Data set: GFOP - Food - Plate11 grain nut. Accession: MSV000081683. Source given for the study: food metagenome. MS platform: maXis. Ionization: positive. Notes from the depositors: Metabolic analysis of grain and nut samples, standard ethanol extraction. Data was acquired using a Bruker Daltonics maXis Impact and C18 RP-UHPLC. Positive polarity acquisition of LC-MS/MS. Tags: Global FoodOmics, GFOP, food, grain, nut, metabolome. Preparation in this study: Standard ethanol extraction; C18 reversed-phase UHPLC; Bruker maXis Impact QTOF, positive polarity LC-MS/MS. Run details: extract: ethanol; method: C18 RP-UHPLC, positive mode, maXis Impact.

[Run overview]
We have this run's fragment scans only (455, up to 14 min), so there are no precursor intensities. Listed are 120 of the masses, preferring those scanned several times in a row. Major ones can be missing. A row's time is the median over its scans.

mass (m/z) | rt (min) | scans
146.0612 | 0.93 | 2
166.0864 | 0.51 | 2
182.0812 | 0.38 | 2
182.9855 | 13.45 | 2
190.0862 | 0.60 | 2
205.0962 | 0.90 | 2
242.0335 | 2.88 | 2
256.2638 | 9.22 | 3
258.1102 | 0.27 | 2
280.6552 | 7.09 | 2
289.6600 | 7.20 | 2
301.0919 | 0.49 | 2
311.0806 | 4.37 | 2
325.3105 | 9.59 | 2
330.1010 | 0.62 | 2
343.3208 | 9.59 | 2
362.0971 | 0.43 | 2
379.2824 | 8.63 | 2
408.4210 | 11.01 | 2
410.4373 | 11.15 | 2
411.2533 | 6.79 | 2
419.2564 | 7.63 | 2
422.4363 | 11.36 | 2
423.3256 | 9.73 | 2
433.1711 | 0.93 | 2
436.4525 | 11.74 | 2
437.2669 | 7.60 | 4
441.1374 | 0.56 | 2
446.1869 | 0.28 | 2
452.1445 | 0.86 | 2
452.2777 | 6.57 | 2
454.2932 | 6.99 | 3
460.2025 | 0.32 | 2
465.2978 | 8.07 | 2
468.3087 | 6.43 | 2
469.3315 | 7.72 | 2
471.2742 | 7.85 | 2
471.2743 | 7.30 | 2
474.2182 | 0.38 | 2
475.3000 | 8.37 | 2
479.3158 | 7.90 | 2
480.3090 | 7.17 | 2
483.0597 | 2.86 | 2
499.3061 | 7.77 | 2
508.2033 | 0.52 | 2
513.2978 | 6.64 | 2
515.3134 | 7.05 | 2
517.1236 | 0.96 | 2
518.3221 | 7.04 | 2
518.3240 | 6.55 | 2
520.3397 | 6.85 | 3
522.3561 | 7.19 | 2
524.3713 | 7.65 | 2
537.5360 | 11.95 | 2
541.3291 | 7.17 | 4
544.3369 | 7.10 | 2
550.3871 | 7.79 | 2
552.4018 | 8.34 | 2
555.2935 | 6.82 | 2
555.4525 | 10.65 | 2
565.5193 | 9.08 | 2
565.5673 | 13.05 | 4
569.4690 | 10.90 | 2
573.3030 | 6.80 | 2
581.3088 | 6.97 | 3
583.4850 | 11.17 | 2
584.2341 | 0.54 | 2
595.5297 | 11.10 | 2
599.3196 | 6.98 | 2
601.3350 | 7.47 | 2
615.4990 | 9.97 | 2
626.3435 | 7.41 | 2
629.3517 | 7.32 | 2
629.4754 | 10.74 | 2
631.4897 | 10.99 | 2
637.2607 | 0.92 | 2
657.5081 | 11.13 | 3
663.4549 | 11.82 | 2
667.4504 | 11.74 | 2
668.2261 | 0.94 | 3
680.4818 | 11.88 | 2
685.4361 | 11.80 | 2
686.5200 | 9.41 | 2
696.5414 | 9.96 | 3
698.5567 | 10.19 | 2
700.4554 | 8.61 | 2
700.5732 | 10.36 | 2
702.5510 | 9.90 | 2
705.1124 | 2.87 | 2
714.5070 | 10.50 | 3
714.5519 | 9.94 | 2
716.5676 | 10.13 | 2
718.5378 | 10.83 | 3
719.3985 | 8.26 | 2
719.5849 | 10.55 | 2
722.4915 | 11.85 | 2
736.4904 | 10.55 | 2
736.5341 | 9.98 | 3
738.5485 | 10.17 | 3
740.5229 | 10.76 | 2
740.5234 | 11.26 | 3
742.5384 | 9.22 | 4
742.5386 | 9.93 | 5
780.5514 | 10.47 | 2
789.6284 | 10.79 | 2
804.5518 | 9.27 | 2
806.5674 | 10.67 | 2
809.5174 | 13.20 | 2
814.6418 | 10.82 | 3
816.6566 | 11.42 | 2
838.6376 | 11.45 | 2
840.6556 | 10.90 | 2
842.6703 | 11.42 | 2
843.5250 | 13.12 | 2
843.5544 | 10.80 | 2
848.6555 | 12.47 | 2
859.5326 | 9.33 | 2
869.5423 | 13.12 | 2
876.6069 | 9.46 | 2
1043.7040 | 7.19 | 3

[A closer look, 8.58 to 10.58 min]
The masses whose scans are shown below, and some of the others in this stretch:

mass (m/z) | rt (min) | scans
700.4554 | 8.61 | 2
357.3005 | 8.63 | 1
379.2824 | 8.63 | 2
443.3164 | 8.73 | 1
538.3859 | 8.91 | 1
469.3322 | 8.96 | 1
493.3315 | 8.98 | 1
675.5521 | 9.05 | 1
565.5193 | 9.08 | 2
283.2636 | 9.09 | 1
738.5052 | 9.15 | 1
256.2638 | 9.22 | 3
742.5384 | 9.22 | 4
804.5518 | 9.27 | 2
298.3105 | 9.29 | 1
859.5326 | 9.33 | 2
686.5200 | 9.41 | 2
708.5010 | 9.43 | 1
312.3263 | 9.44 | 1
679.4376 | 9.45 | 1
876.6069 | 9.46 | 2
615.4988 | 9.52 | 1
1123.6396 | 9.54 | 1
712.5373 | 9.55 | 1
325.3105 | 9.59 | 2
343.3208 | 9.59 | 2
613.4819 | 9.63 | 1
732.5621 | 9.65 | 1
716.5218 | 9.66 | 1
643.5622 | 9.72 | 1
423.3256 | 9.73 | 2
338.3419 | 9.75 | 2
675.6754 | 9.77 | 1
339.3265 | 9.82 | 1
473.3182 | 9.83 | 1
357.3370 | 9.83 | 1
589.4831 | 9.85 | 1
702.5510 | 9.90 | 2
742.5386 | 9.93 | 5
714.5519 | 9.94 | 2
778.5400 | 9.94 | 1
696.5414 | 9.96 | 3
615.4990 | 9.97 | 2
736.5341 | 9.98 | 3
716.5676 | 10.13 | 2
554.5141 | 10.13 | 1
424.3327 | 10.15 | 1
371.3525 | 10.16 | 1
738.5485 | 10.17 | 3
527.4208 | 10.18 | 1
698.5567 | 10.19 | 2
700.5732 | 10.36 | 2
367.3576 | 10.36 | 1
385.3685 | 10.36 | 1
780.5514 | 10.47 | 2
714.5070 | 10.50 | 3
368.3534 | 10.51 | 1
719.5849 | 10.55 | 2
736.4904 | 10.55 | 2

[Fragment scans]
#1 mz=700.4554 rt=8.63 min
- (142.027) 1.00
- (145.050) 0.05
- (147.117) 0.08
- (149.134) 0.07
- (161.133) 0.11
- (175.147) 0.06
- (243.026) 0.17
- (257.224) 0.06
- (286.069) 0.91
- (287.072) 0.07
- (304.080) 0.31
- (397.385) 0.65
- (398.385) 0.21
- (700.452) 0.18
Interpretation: Ion C37H67NO9P+, likely [M+H]+ of C37H66NO9P; structure open. Class: Steroids and steroid derivatives.
Structure candidates for C37H66NO9P [M+H]+, most likely first:
- 23% CCC(CCC(C)C1CCC2C3CC=C4CC(OC5OC(COP(=O)(O)OCCN)C(O)C(O)C5O)CCC4(C)C3CCC12C)C(C)C (in silico)
- 77% something else
Fragment ions:
- m/z 142.027 C2H9NO4P+
- m/z 145.050 C6H9O4+
- m/z 147.117 C11H15+
- m/z 161.133 C12H17+
- m/z 243.026 C6H12O8P+
- m/z 286.069 C8H17NO8P+
- m/z 304.080 C8H19NO9P+
- m/z 700.452 C37H67NO9P+ precursor

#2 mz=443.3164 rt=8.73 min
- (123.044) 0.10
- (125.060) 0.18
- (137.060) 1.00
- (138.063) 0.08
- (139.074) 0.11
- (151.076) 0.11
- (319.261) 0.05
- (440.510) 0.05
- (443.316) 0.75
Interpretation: Ion C28H43O4+, likely [M+H]+ of C28H42O4; structure open. Class: Phenols.
Structure candidates for C28H42O4 [M+H]+, most likely first:
- 10% Cc1c(O)cc(CCCCCCCCCCCCCCc2cc(O)c(C)c(O)c2)cc1O
- 5% COc1cc(O)cc(CCCCCCCCCCCCCCc2cc(O)c(C)c(O)c2)c1 (in silico)
- 85% something else
Fragment ions:
- m/z 123.044 C7H7O2+
- m/z 125.060 C7H9O2+
- m/z 137.060 C8H9O2+
- m/z 151.076 C9H11O2+
- m/z 443.316 C28H43O4+ precursor

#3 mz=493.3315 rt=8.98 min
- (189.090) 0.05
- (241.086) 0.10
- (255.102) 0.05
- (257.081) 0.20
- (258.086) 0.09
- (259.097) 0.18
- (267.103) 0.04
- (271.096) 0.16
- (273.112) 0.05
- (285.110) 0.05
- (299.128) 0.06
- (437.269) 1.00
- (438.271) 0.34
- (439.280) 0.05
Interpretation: Ion formula C32H45O4+; adduct and structure open.
Fragment ions:
- m/z 241.086 C15H13O3+
- m/z 255.102 C16H15O3+
- m/z 257.081 C15H13O4+
- m/z 259.097 C15H15O4+
- m/z 273.112 C16H17O4+
- m/z 299.128 C18H19O4+
- m/z 437.269 C28H37O4+

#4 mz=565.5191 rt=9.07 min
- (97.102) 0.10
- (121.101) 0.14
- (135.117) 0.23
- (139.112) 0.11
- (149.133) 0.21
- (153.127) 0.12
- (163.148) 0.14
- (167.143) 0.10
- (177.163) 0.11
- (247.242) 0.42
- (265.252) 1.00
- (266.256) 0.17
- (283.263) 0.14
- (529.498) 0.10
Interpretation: Ion formula C36H69O4+; adduct and structure open. Class: Fatty Acyls.
Fragment ions:
- m/z 97.102 C7H13+
- m/z 121.101 C9H13+
- m/z 135.117 C10H15+
- m/z 139.112 C9H15O+
- m/z 149.133 C11H17+
- m/z 153.127 C10H17O+
- m/z 163.148 C12H19+
- m/z 167.143 C11H19O+
- m/z 177.163 C13H21+
- m/z 247.242 C18H31+
- m/z 265.252 C18H33O+
- m/z 283.263 C18H35O2+
- m/z 529.498 C36H65O2+

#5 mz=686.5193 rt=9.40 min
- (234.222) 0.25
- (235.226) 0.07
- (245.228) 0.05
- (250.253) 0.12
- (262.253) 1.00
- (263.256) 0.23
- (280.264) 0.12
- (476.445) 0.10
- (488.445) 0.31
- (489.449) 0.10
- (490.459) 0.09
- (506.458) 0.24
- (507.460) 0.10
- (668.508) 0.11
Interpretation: Tentatively the lipid HexCer 32:2;O3 (C38H71NO9, [M+H]+).
Fragment ions:
- m/z 234.222 C16H28N+
- m/z 245.228 C18H29+
- m/z 250.253 C17H32N+
- m/z 262.253 C18H32N+
- m/z 280.264 C18H34NO+
- m/z 506.458 C32H60NO3+

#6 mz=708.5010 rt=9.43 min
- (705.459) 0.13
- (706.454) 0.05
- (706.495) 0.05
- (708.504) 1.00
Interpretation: Comes out with scan 5, and the two masses fit one molecule, C38H71NO9, as [M+H]+ there and [M+Na]+ here. That would make the ion C38H71NNaO9+.

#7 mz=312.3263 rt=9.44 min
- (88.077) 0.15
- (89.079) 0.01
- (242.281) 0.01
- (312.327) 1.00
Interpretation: Best ion formula, uncertain: C20H42NO+.
Fragment ions:
- m/z 88.077 C4H10NO+
- m/z 312.327 C20H42NO+ precursor

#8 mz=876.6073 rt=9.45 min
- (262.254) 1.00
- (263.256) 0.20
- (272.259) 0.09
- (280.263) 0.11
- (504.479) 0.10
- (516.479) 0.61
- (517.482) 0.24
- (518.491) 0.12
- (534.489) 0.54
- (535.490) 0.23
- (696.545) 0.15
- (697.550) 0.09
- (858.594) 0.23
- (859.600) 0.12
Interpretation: Tentatively the lipid Hex2Cer 34:2;O3 (C46H85NO14, [M+H]+).
Fragment ions:
- m/z 262.254 C18H32N+
- m/z 272.259 C16H34NO2+
- m/z 280.263 C18H34NO+
- m/z 504.479 C33H62NO2+
- m/z 516.479 C34H62NO2+
- m/z 534.489 C34H64NO3+
- m/z 858.594 C46H84NO13+

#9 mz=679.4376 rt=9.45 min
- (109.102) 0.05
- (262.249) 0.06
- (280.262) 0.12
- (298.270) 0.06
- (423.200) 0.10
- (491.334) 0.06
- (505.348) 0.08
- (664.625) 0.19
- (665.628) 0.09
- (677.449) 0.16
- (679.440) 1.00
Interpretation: Ion formula C36H64NaO10+; adduct and structure open. A better scan would help confirm this.

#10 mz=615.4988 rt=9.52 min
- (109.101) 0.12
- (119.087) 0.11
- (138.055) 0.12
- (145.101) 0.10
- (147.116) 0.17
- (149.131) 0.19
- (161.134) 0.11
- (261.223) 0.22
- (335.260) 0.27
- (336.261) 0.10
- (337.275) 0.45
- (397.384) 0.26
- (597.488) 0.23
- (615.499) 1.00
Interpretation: Best ion formula, uncertain: C39H67O5+.

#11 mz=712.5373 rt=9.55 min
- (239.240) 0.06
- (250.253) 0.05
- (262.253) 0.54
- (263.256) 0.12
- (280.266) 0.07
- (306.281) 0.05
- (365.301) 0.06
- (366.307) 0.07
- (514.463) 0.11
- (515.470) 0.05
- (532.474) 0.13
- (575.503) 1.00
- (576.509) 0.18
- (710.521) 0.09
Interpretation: Ion C40H74NO9+, likely [M+H]+ of C40H73NO9; structure open. Class: Sphingolipids.
Fragment ions:
- m/z 250.253 C17H32N+
- m/z 262.253 C18H32N+
- m/z 306.281 C20H36NO+
- m/z 514.463 C34H60NO2+
- m/z 532.474 C34H62NO3+
- m/z 575.503 C37H67O4+

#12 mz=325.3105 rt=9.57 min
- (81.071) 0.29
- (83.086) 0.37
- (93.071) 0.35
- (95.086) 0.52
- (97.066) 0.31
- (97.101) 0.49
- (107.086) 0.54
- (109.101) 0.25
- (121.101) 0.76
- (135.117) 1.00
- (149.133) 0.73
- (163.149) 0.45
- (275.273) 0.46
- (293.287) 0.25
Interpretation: Ion C21H41O2+, likely [M+H]+ of C21H40O2; structure open.
Fragment ions:
- m/z 81.071 C6H9+
- m/z 83.086 C6H11+
- m/z 95.086 C7H11+
- m/z 97.066 C6H9O+
- m/z 97.101 C7H13+
- m/z 107.086 C8H11+
- m/z 109.101 C8H13+
- m/z 121.101 C9H13+
- m/z 135.117 C10H15+
- m/z 149.133 C11H17+
- m/z 163.149 C12H19+
- m/z 275.273 C20H35+

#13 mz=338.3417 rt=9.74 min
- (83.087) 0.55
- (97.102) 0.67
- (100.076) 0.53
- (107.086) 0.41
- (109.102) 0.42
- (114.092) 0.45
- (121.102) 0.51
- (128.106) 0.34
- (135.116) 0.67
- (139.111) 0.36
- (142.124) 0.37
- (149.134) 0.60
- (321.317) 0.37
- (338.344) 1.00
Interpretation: Ion formula C22H44NO+; adduct and structure open. Class: Fatty Acyls.
Fragment ions:
- m/z 83.087 C6H11+
- m/z 97.102 C7H13+
- m/z 100.076 C5H10NO+
- m/z 107.086 C8H11+
- m/z 109.102 C8H13+
- m/z 114.092 C6H12NO+
- m/z 121.102 C9H13+
- m/z 128.106 C7H14NO+
- m/z 139.111 C9H15O+
- m/z 142.124 C8H16NO+
- m/z 338.344 C22H44NO+ precursor

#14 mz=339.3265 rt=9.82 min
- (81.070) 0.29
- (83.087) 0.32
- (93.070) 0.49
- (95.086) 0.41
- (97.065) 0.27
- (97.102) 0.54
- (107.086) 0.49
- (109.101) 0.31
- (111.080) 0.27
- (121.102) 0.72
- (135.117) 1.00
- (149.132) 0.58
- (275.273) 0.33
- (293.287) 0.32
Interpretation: Ion C22H43O2+, likely [M+H]+ of C22H42O2; structure open.
Fragment ions:
- m/z 81.070 C6H9+
- m/z 83.087 C6H11+
- m/z 93.070 C7H9+
- m/z 95.086 C7H11+
- m/z 97.065 C6H9O+
- m/z 97.102 C7H13+
- m/z 107.086 C8H11+
- m/z 109.101 C8H13+
- m/z 111.080 C7H11O+
- m/z 121.102 C9H13+
- m/z 135.117 C10H15+
- m/z 149.132 C11H17+
- m/z 275.273 C20H35+

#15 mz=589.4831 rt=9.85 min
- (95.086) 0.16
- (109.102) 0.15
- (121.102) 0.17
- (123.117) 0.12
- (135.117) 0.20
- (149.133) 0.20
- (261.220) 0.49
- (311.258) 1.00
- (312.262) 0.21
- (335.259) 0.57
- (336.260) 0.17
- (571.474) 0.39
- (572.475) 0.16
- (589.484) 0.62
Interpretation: Ion formula C37H65O5+; adduct and structure open.

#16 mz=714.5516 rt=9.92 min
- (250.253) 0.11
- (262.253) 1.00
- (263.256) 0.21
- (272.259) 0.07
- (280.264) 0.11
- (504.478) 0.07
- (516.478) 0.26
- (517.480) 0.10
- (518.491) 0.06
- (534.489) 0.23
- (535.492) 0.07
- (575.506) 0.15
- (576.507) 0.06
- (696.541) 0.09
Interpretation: Tentatively the lipid HexCer 34:2;O3 (C40H75NO9, [M+H]+).
Fragment ions:
- m/z 250.253 C17H32N+
- m/z 262.253 C18H32N+
- m/z 272.259 C16H34NO2+
- m/z 280.264 C18H34NO+
- m/z 504.478 C33H62NO2+
- m/z 516.478 C34H62NO2+
- m/z 534.489 C34H64NO3+
- m/z 575.506 C37H67O4+
- m/z 696.541 C40H74NO8+

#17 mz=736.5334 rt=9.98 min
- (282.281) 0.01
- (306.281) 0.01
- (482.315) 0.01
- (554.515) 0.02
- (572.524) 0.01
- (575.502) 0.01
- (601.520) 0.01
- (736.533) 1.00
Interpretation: Comes out with scan 16, and the two masses fit one molecule, C40H75NO9, as [M+H]+ there and [M+Na]+ here. So this ion is probably C40H75NNaO9+.

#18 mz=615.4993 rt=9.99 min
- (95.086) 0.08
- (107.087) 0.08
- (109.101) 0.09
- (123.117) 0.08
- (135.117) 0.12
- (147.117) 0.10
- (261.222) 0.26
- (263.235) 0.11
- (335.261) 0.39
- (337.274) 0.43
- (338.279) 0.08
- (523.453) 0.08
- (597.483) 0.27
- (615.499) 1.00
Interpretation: Best ion formula, uncertain: C39H67O5+.

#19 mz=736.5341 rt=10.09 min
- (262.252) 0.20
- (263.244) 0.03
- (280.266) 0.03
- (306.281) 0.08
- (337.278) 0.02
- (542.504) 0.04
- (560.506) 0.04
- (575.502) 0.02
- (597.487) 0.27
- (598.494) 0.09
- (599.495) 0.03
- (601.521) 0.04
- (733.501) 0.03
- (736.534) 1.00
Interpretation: Elutes with scan 16, and together they fit one molecule, C40H75NO9, as [M+H]+ there and [M+Na]+ here. That would make the ion C40H75NNaO9+.
Fragment ions:
- m/z 306.281 C20H36NO+
- m/z 560.506 C36H66NO3+
- m/z 575.502 C35H68NaO4+
- m/z 598.494 C37H67NaO4+•
- m/z 601.521 C39H69O4+
- m/z 736.534 C40H75NNaO9+ precursor

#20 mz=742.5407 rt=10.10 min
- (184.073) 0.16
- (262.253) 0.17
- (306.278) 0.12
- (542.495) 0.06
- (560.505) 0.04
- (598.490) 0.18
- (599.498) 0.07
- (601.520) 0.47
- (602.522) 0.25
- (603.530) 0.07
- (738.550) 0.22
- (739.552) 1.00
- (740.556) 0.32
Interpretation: Ion formula C41H77NO8P+; adduct and structure open. Some main peaks are unassigned, so the spectrum may be mixed.

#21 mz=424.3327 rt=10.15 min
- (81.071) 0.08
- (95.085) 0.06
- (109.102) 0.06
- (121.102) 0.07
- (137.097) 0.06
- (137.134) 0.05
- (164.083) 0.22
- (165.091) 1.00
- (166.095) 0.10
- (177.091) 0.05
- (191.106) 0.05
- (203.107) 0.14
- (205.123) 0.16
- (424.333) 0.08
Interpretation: Small ions: 137.097 C9H13O+, 109.102 C8H13+, 95.085 C7H11+. Formula: undetermined. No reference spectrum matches.

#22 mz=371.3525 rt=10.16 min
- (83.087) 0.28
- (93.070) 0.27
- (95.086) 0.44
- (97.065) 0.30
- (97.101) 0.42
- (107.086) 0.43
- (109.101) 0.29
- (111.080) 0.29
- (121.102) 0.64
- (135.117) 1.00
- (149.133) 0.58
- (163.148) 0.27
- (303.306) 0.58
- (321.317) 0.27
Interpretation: Ion C23H47O3+, likely [M+H]+ of C23H46O3; structure open. Class: Fatty Acyls.
Structure candidates for C23H46O3 [M+H]+, most likely first:
- 10% Methyl 22-hydroxydocosanoate, COC(=O)CCCCCCCCCCCCCCCCCCCCCO
- 6% methyl 12-hydroxydocosanoate, CCCCCCCCCCC(O)CCCCCCCCCCC(=O)OC
- 5% methyl 17-hydroxydocosanoate, CCCCCC(O)CCCCCCCCCCCCCCCC(=O)OC
- 4% methyl 11-hydroxydocosanoate, CCCCCCCCCCCC(O)CCCCCCCCCC(=O)OC
- 3% methyl 13-hydroxydocosanoate, CCCCCCCCCC(O)CCCCCCCCCCCC(=O)OC
- 72% something else
Fragment ions:
- m/z 83.087 C6H11+
- m/z 93.070 C7H9+
- m/z 95.086 C7H11+
- m/z 97.065 C6H9O+
- m/z 97.101 C7H13+
- m/z 107.086 C8H11+
- m/z 109.101 C8H13+
- m/z 111.080 C7H11O+
- m/z 121.102 C9H13+
- m/z 135.117 C10H15+
- m/z 149.133 C11H17+
- m/z 163.148 C12H19+
- m/z 303.306 C22H39+
- m/z 321.317 C22H41O+

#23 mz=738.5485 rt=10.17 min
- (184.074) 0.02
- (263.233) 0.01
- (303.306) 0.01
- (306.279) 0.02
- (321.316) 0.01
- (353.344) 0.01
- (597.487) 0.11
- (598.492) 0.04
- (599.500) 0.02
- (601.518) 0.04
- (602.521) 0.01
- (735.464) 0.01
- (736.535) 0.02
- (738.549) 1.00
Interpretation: Tentatively the lipid HexCer 34:1;O3 (C40H77NO9, [M+Na]+). This ion alone may not settle the call.
Fragment ions:
- m/z 303.306 C22H39+
- m/z 306.279 C18H37NNaO+
- m/z 321.316 C22H41O+
- m/z 601.518 C37H70NaO4+
- m/z 738.549 C40H77NNaO9+ precursor

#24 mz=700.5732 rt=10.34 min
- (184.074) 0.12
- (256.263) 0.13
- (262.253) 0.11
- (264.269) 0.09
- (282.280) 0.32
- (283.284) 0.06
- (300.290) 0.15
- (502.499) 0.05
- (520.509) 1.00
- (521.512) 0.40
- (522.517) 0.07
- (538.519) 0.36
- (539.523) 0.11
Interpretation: Tentatively the lipid HexCer 34:1;O2 (C40H77NO8, [M+H]+).
Fragment ions:
- m/z 262.253 C18H32N+
- m/z 264.269 C18H34N+
- m/z 282.280 C18H36NO+
- m/z 300.290 C18H38NO2+
- m/z 502.499 C34H64NO+
- m/z 520.509 C34H66NO2+
- m/z 538.519 C34H68NO3+

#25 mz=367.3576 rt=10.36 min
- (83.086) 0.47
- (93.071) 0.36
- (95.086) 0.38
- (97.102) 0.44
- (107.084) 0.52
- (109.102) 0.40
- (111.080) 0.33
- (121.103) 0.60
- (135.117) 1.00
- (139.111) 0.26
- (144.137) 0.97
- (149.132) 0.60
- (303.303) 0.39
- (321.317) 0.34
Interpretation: Ion formula C24H47O2+; adduct and structure open. A better scan would help confirm this.

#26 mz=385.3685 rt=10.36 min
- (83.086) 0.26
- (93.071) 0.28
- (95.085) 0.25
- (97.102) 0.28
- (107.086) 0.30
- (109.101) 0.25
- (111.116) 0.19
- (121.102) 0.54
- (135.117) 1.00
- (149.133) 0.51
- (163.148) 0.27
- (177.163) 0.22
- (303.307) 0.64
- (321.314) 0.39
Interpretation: Ion C24H49O3+, likely [M+H]+ of C24H48O3; structure open.
Structure candidates for C24H48O3 [M+H]+, most likely first:
- 19% 24-hydroxytetracosanoate, O=C(O)CCCCCCCCCCCCCCCCCCCCCCCO
- 4% 8-hydroxytetracosanoic acid, CCCCCCCCCCCCCCCCC(O)CCCCCCC(=O)O
- 77% something else
Fragment ions:
- m/z 83.086 C6H11+
- m/z 93.071 C7H9+
- m/z 97.102 C7H13+
- m/z 107.086 C8H11+
- m/z 109.101 C8H13+
- m/z 111.116 C8H15+
- m/z 121.102 C9H13+
- m/z 135.117 C10H15+
- m/z 149.133 C11H17+
- m/z 163.148 C12H19+

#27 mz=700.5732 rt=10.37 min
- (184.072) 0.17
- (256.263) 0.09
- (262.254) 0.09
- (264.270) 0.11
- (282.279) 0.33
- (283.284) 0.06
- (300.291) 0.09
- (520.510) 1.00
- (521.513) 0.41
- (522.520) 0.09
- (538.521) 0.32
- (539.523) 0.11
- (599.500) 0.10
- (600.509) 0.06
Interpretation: Tentatively the lipid HexCer 34:1;O2 (C40H77NO8, [M+H]+).
Fragment ions:
- m/z 262.254 C18H32N+
- m/z 282.279 C18H36NO+
- m/z 300.291 C18H38NO2+
- m/z 520.510 C34H66NO2+
- m/z 538.521 C34H68NO3+

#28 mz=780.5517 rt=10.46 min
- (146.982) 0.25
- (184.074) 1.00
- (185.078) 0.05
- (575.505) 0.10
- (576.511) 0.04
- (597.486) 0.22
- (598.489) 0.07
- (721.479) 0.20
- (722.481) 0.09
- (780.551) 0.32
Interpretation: Best ion formula, uncertain: C42H80NNaO8P+. Class: Glycerophospholipids.
Fragment ions:
- m/z 146.982 C2H5NaO4P+
- m/z 575.505 C37H67O4+
- m/z 721.479 C39H71NaO8P+
- m/z 780.551 C42H80NNaO8P+ precursor

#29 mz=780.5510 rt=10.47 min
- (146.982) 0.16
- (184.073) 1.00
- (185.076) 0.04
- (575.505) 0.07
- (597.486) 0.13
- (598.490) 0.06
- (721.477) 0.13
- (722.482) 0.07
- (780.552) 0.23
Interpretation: Best ion formula, uncertain: C42H80NNaO8P+.
Fragment ions:
- m/z 146.982 C2H5NaO4P+
- m/z 575.505 C37H67O4+
- m/z 721.477 C39H71NaO8P+
- m/z 780.552 C42H80NNaO8P+ precursor

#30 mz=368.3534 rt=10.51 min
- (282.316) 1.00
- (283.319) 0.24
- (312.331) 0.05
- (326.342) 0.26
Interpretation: Ion C23H46NO2+, likely [M+H]+ of C23H45NO2; structure open.
Fragment ions:
- m/z 282.316 C19H40N+
- m/z 326.342 C21H44NO+

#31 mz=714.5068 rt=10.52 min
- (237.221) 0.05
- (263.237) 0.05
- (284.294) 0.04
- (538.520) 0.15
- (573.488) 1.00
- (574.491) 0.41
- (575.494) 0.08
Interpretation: Level 3: PE 34:3 | C39H72NO8P | [M+H]+.
Fragment ions:
- m/z 237.221 C16H29O+
- m/z 263.237 C18H31O+
- m/z 538.520 C34H68NO3+
- m/z 573.488 C37H65O4+

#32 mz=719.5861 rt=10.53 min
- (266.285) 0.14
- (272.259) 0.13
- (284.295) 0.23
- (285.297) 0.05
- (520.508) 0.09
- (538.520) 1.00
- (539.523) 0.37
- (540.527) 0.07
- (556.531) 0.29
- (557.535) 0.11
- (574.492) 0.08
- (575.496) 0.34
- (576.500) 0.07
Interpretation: Tentatively the lipid HexCer 34:0;O3 (C40H79NO9, [M+H]+). The selected precursor is its M+1 isotope peak.

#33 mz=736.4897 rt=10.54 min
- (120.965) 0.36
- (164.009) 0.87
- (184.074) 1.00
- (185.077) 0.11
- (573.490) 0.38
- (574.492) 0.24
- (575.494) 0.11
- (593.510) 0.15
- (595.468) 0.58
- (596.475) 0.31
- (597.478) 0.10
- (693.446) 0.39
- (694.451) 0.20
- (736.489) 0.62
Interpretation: Appears at about the same time as scan 31, and together they fit one molecule, C39H72NO8P, as [M+H]+ there and [M+Na]+ here. The ion is then C39H72NNaO8P+.

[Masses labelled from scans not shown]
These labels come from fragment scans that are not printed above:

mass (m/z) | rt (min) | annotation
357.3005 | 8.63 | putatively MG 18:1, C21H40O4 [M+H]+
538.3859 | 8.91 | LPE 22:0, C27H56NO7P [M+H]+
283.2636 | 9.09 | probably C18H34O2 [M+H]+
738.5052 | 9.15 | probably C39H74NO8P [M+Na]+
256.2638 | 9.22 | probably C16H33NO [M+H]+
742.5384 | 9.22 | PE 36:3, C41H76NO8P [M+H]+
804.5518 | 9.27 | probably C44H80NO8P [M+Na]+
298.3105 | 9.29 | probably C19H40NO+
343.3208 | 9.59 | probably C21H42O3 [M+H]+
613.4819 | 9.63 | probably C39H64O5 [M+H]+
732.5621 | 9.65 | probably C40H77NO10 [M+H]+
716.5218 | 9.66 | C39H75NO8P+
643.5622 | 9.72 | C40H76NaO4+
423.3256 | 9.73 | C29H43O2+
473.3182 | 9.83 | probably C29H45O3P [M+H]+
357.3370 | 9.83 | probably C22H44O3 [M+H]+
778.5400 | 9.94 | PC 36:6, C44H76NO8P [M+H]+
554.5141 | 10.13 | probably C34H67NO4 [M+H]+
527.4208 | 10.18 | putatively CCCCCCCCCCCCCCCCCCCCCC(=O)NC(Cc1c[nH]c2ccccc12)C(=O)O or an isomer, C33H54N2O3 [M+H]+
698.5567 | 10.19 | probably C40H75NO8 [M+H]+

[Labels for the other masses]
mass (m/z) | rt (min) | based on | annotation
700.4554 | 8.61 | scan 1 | probably C37H66NO9P [M+H]+
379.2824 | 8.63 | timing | probably [M+Na]+ of the molecule that gives 357.3005 (putatively MG 18:1)
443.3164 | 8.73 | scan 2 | probably C28H42O4 [M+H]+
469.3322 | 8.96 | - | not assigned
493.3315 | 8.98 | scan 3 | C32H45O4+
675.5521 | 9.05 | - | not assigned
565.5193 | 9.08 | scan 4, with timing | probably [2M+H]+ of the molecule that gives 283.2636 (C18H34O2)
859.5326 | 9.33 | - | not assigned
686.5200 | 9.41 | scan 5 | tentatively HexCer 32:2;O3, C38H71NO9 [M+H]+
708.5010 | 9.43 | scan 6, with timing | probably [M+Na]+ of the molecule that gives 686.5200 (tentatively HexCer 32:2;O3)
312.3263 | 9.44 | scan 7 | tentatively C20H42NO+
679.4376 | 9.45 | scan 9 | probably C36H64NaO10+
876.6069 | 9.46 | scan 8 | tentatively Hex2Cer 34:2;O3, C46H85NO14 [M+H]+
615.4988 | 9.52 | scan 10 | tentatively C39H67O5+
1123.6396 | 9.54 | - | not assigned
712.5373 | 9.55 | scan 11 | probably C40H73NO9 [M+H]+
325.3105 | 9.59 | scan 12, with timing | probably [M+H-H2O]+ of the molecule that gives 343.3208 (C21H42O3)
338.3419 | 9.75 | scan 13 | C22H44NO+
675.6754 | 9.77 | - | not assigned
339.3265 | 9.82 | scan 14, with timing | probably [M+H-H2O]+ of the molecule that gives 357.3370 (C22H44O3)
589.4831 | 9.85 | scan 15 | probably C37H65O5+
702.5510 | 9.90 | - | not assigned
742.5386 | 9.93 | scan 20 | probably C41H77NO8P+ (the spectrum may be mixed)
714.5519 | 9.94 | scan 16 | tentatively HexCer 34:2;O3, C40H75NO9 [M+H]+
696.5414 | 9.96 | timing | probably [M+H-H2O]+ of the molecule that gives 714.5519 (tentatively HexCer 34:2;O3)
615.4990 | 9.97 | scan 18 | tentatively C39H67O5+
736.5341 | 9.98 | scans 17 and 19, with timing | probably [M+Na]+ of the molecule that gives 714.5519 (tentatively HexCer 34:2;O3)
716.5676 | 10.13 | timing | probably [M+H]+ of the molecule that gives 738.5485 (tentatively HexCer 34:1;O3)
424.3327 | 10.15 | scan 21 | not assigned
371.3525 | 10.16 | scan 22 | probably C23H46O3 [M+H]+
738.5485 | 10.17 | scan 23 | tentatively HexCer 34:1;O3, C40H77NO9 [M+Na]+
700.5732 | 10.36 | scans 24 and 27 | tentatively HexCer 34:1;O2, C40H77NO8 [M+H]+
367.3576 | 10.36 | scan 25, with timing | probably [M+H-H2O]+ of the molecule that gives 385.3685 (C24H48O3)
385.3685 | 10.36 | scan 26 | probably C24H48O3 [M+H]+
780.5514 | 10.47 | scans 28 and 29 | tentatively C42H80NNaO8P+
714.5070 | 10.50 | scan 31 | PE 34:3, C39H72NO8P [M+H]+
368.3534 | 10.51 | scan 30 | probably C23H45NO2 [M+H]+
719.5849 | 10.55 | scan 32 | perhaps an isotope peak of C40H80NO9+
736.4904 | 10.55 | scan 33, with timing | probably [M+Na]+ of the molecule that gives 714.5070 (PE 34:3)

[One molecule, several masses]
- At 8.63 min, 2 masses probably come from one molecule, putatively MG 18:1 (C21H40O4): 357.3005 [M+H]+ and 379.2824 [M+Na]+.
- At 9.09 min, 2 masses probably come from one molecule, C18H34O2: 283.2636 [M+H]+ and 565.5193 [2M+H]+.
- At 9.41 min, 2 masses probably come from one molecule, tentatively HexCer 32:2;O3 (C38H71NO9): 686.5200 [M+H]+ and 708.5010 [M+Na]+.
- At 9.59 min, 2 masses probably come from one molecule, C21H42O3: 343.3208 [M+H]+ and 325.3105 [M+H-H2O]+.
- At 9.83 min, 2 masses probably come from one molecule, C22H44O3: 357.3370 [M+H]+ and 339.3265 [M+H-H2O]+.
- At 9.94 min, 3 masses probably come from one molecule, tentatively HexCer 34:2;O3 (C40H75NO9): 714.5519 [M+H]+, 736.5341 [M+Na]+ and 696.5414 [M+H-H2O]+.
- At 10.17 min, 2 masses probably come from one molecule, tentatively HexCer 34:1;O3 (C40H77NO9): 738.5485 [M+Na]+ and 716.5676 [M+H]+.
- At 10.36 min, 2 masses probably come from one molecule, C24H48O3: 385.3685 [M+H]+ and 367.3576 [M+H-H2O]+.
- At 10.50 min, 2 masses probably come from one molecule, PE 34:3 (C39H72NO8P): 714.5070 [M+H]+ and 736.4904 [M+Na]+.